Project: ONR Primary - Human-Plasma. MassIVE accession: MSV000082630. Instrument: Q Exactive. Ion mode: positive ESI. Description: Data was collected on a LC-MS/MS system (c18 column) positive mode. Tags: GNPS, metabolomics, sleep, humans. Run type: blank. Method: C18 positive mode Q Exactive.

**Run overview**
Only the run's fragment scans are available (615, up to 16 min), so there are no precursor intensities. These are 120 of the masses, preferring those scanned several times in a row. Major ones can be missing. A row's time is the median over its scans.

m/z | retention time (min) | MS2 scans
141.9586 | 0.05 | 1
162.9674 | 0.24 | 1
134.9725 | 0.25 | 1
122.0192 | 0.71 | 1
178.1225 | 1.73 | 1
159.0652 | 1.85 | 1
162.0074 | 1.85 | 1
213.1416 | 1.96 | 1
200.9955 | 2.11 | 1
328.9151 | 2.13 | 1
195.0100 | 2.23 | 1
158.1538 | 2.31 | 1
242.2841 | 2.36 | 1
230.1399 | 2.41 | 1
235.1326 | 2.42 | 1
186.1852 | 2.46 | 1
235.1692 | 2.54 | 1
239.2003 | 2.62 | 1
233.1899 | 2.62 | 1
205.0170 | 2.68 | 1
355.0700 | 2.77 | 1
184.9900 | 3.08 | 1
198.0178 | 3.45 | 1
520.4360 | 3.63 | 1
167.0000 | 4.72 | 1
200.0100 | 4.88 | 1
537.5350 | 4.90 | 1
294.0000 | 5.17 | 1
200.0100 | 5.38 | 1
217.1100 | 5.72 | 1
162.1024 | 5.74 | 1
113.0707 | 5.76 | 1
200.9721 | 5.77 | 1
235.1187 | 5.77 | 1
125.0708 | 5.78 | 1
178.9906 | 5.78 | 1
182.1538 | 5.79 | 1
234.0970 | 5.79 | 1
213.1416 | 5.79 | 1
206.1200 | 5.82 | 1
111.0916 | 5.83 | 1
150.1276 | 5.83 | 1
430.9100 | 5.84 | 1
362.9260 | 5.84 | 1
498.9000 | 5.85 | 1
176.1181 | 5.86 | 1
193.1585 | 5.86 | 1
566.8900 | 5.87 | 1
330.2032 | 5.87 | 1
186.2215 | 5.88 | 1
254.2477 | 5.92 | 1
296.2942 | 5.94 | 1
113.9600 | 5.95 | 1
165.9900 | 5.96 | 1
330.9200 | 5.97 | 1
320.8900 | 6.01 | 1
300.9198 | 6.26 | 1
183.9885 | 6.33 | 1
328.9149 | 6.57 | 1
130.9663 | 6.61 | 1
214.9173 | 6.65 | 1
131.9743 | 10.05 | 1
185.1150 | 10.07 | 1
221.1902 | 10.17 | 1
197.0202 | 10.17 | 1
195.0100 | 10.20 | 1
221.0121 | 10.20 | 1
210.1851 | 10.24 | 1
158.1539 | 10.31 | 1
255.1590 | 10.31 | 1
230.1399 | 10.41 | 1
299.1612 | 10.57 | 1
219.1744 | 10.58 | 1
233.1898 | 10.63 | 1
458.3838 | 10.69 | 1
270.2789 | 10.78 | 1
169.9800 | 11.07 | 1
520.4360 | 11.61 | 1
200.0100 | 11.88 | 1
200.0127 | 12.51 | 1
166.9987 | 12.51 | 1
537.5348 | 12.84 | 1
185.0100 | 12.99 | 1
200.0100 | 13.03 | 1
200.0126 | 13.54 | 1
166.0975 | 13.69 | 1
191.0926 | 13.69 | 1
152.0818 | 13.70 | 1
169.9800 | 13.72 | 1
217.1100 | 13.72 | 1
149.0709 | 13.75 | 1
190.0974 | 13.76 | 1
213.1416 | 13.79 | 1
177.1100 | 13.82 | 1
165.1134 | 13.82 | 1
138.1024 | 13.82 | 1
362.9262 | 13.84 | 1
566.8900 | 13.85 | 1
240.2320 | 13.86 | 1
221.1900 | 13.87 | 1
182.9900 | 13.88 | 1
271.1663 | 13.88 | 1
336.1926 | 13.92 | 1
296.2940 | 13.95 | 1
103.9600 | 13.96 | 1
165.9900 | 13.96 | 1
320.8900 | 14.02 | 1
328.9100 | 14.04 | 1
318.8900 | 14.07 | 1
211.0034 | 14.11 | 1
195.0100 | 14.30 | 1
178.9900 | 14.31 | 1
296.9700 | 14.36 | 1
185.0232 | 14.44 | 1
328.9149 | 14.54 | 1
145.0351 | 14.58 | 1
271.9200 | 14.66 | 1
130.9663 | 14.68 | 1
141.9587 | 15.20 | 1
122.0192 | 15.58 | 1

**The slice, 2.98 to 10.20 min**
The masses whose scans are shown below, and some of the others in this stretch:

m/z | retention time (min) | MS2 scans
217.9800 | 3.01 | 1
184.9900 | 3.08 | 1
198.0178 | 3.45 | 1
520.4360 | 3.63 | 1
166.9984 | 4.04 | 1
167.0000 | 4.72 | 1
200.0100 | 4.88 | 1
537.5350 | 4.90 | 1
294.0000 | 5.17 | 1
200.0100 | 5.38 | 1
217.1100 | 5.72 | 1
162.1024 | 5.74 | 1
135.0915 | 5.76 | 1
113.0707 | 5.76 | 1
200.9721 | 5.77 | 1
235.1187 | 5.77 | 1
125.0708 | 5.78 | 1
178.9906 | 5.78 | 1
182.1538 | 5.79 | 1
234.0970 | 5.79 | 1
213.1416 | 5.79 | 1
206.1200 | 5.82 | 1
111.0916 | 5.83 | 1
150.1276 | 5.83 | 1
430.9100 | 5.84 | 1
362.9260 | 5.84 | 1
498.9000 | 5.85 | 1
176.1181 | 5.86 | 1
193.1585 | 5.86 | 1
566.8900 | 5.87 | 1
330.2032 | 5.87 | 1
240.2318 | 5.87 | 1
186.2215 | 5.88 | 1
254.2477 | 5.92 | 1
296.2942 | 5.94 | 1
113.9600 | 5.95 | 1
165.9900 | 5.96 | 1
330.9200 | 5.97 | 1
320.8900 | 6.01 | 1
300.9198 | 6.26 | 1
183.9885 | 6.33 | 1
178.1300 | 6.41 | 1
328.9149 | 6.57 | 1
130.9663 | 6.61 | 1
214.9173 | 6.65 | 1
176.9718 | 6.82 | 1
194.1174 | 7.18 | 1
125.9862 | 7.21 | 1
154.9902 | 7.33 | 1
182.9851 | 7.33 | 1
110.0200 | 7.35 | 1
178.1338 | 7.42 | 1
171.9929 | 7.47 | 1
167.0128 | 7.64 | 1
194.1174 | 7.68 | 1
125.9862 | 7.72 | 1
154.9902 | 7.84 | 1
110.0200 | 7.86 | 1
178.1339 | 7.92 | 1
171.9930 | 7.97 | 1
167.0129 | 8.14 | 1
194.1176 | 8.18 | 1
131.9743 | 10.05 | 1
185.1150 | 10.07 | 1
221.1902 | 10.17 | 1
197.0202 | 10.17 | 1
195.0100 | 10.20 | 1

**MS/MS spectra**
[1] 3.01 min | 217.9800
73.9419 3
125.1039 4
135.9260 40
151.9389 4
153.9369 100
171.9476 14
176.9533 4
Likely inorganic or metal-containing ion.

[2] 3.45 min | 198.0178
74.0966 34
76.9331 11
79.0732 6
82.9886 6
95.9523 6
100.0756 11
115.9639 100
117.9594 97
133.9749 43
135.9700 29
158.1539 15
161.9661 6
Likely inorganic or metal-containing ion.

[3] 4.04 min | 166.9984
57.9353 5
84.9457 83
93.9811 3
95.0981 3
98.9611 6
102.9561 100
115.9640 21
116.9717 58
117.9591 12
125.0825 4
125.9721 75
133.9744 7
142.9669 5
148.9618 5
Likely inorganic or metal-containing ion.

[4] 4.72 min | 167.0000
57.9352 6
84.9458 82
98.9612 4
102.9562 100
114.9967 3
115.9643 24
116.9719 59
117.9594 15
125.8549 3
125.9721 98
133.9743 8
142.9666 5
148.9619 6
Likely inorganic or metal-containing ion.

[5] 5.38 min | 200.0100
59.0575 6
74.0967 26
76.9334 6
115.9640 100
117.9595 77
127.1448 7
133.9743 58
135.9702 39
Likely inorganic or metal-containing ion.

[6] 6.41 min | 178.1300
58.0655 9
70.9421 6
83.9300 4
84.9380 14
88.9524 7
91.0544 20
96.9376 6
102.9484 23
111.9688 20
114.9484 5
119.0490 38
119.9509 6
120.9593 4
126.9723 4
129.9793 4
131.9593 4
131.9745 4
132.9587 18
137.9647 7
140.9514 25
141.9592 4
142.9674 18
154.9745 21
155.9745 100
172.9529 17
No annotation.

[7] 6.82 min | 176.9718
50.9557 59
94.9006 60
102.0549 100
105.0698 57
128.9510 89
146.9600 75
Likely inorganic or metal-containing ion.

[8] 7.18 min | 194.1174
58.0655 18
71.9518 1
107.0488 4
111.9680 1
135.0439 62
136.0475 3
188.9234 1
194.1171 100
[M]+ of C11H16NO2; a weak lead is (4-carboxyphenyl)methyl-trimethylazanium, C[N+](C)(C)Cc1ccc(C(=O)O)cc1 or something close to it.
Annotated peaks:
- 58.0655 C3H8N+
- 107.0488 C7H7O+ (loss of C4H9NO)
- 135.0439 C8H7O2+ (loss of C3H9N)
- 194.1171 C11H16NO2+ precursor
Possible structures for C11H16NO2 [M]+ (probability):
- (4-carboxyphenyl)methyl-trimethylazanium, C[N+](C)(C)Cc1ccc(C(=O)O)cc1 (0.35)
- (3-carboxyphenyl)methyl-trimethylazanium, C[N+](C)(C)Cc1cccc(C(=O)O)c1 (0.06)
- something else (0.59)

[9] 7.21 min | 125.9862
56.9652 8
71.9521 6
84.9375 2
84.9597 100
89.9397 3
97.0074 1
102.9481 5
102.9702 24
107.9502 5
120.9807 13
Probably not a sample metabolite as such: calcium adduct ion, CaC3H4NO2+.

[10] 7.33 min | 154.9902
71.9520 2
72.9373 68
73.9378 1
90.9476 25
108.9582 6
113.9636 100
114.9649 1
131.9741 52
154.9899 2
Likely inorganic or metal-containing ion.

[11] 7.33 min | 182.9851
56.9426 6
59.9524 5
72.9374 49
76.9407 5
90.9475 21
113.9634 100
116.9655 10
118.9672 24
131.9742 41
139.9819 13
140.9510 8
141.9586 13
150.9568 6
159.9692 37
Likely inorganic or metal-containing ion.

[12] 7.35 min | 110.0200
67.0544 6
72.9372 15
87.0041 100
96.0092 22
Likely inorganic or metal-containing ion. A better scan would help confirm this.

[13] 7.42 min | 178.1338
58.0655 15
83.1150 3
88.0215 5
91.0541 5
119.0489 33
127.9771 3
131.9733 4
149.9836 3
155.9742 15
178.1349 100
Tentative composition C10H16N3+. This spectrum alone may not be enough to confirm it.

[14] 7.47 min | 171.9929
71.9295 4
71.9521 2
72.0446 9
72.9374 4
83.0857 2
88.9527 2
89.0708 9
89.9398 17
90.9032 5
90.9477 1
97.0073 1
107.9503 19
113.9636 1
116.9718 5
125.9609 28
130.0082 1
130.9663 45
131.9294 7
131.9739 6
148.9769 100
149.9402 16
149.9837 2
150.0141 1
Likely inorganic or metal-containing ion.

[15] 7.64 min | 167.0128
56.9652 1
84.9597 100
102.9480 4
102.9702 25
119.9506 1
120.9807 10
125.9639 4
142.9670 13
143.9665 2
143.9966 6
Likely inorganic or metal-containing ion.

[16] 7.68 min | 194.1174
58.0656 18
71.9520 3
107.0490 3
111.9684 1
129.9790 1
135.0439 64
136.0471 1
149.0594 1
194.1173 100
[M]+ of C11H16NO2; a weak lead is (4-carboxyphenyl)methyl-trimethylazanium, C[N+](C)(C)Cc1ccc(C(=O)O)cc1 or something close to it.
Annotated peaks:
- 58.0656 C3H8N+
- 107.0490 C7H7O+ (loss of C4H9NO)
- 135.0439 C8H7O2+ (loss of C3H9N)
- 194.1173 C11H16NO2+ precursor
Possible structures for C11H16NO2 [M]+ (probability):
- (4-carboxyphenyl)methyl-trimethylazanium, C[N+](C)(C)Cc1ccc(C(=O)O)cc1 (0.35)
- (3-carboxyphenyl)methyl-trimethylazanium, C[N+](C)(C)Cc1cccc(C(=O)O)c1 (0.06)
- something else (0.59)

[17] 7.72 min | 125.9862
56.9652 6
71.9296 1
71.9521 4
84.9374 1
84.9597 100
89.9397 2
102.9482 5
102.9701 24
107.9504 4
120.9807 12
Probably not a sample metabolite as such: calcium adduct ion, CaC3H4NO2+.

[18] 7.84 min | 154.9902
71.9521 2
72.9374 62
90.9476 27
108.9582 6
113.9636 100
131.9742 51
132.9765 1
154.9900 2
Likely inorganic or metal-containing ion.

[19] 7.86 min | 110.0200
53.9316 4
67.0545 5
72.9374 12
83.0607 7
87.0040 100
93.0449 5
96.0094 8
Likely inorganic or metal-containing ion. A better scan would help confirm this.

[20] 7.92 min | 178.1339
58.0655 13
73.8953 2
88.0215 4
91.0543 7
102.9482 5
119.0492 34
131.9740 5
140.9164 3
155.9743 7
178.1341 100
Tentative composition C10H16N3+. This spectrum alone may not be enough to confirm it.

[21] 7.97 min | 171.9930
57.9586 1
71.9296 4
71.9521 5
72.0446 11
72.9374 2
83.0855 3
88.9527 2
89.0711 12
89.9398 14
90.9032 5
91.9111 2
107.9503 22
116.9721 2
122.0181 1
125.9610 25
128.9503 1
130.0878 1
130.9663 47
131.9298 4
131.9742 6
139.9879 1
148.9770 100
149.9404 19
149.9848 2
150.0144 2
Likely inorganic or metal-containing ion.

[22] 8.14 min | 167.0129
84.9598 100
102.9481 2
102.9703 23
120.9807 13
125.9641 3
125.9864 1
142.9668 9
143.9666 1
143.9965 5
Likely inorganic or metal-containing ion.

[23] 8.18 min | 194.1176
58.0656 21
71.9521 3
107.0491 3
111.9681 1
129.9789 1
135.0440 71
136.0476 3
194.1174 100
[M]+ of C11H16NO2; a weak lead is (4-carboxyphenyl)methyl-trimethylazanium, C[N+](C)(C)Cc1ccc(C(=O)O)cc1 or something close to it.
Annotated peaks:
- 58.0656 C3H8N+
- 107.0491 C7H7O+ (loss of C4H9NO)
- 135.0440 C8H7O2+ (loss of C3H9N)
- 194.1174 C11H16NO2+ precursor
Possible structures for C11H16NO2 [M]+ (probability):
- (4-carboxyphenyl)methyl-trimethylazanium, C[N+](C)(C)Cc1ccc(C(=O)O)cc1 (0.35)
- (3-carboxyphenyl)methyl-trimethylazanium, C[N+](C)(C)Cc1cccc(C(=O)O)c1 (0.06)
- something else (0.59)

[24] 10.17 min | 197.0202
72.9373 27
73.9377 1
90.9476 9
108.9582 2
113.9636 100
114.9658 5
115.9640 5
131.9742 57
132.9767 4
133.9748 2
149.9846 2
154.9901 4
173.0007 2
Likely inorganic or metal-containing ion.

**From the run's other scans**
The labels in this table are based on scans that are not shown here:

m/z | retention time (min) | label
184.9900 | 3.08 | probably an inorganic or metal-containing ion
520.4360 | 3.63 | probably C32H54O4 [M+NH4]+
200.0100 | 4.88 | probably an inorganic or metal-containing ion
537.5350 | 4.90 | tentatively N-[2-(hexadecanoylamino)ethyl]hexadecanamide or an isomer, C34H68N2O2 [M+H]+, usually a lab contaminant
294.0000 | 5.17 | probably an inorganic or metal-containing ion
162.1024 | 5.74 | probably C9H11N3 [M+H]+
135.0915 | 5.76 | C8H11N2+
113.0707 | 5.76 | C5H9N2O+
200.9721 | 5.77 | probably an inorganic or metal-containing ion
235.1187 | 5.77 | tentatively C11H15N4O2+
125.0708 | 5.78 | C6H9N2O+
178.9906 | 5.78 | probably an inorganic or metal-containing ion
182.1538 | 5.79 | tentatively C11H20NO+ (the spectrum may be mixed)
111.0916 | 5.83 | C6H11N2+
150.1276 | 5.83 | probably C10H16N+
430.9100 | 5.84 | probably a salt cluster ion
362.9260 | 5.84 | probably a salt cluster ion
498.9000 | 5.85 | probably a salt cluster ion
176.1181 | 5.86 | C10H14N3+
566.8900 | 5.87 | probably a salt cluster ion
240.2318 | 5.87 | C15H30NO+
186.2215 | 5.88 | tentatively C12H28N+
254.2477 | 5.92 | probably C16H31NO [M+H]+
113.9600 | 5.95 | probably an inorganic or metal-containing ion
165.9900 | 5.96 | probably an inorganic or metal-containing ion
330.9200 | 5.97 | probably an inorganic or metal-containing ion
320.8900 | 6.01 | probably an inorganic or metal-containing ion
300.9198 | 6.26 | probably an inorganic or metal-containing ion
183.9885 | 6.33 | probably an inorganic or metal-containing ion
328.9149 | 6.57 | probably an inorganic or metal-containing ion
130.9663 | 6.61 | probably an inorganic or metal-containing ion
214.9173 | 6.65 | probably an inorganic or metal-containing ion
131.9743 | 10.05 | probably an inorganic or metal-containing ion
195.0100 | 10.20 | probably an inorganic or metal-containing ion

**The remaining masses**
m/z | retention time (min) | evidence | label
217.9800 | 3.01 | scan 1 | probably an inorganic or metal-containing ion
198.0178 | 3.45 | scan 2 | probably an inorganic or metal-containing ion
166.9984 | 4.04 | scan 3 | probably an inorganic or metal-containing ion
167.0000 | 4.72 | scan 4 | probably an inorganic or metal-containing ion
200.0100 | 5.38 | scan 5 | probably an inorganic or metal-containing ion
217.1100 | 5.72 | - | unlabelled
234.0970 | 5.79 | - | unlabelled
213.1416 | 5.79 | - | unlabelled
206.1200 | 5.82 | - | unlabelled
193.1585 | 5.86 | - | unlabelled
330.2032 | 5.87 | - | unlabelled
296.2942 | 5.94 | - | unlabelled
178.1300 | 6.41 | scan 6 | unlabelled
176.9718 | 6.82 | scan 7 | probably an inorganic or metal-containing ion
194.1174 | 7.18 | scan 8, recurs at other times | tentatively (4-carboxyphenyl)methyl-trimethylazanium or an isomer, C11H16NO2 [M]+, usually a lab contaminant (perhaps background, or a peak's tail)
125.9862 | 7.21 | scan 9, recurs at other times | probably a calcium adduct ion (perhaps background, or a peak's tail)
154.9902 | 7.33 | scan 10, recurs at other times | probably an inorganic or metal-containing ion (perhaps background, or a peak's tail)
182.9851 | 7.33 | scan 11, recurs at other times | probably an inorganic or metal-containing ion (perhaps background, or a peak's tail)
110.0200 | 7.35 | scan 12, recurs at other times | probably an inorganic or metal-containing ion (perhaps background, or a peak's tail)
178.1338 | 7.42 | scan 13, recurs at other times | tentatively C10H16N3+ (perhaps background, or a peak's tail)
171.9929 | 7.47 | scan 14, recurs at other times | probably an inorganic or metal-containing ion (perhaps background, or a peak's tail)
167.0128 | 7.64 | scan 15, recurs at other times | probably an inorganic or metal-containing ion (perhaps background, or a peak's tail)
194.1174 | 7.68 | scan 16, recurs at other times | tentatively (4-carboxyphenyl)methyl-trimethylazanium or an isomer, C11H16NO2 [M]+, usually a lab contaminant (perhaps background, or a peak's tail)
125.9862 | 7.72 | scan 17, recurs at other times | probably a calcium adduct ion (perhaps background, or a peak's tail)
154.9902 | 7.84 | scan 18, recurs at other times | probably an inorganic or metal-containing ion (perhaps background, or a peak's tail)
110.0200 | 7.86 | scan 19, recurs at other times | probably an inorganic or metal-containing ion (perhaps background, or a peak's tail)
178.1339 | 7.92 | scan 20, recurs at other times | tentatively C10H16N3+ (perhaps background, or a peak's tail)
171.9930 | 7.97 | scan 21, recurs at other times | probably an inorganic or metal-containing ion (perhaps background, or a peak's tail)
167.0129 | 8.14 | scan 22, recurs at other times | probably an inorganic or metal-containing ion (perhaps background, or a peak's tail)
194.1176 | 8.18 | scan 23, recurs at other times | tentatively (4-carboxyphenyl)methyl-trimethylazanium or an isomer, C11H16NO2 [M]+, usually a lab contaminant (perhaps background, or a peak's tail)
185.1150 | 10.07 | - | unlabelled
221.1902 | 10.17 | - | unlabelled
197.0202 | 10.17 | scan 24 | probably an inorganic or metal-containing ion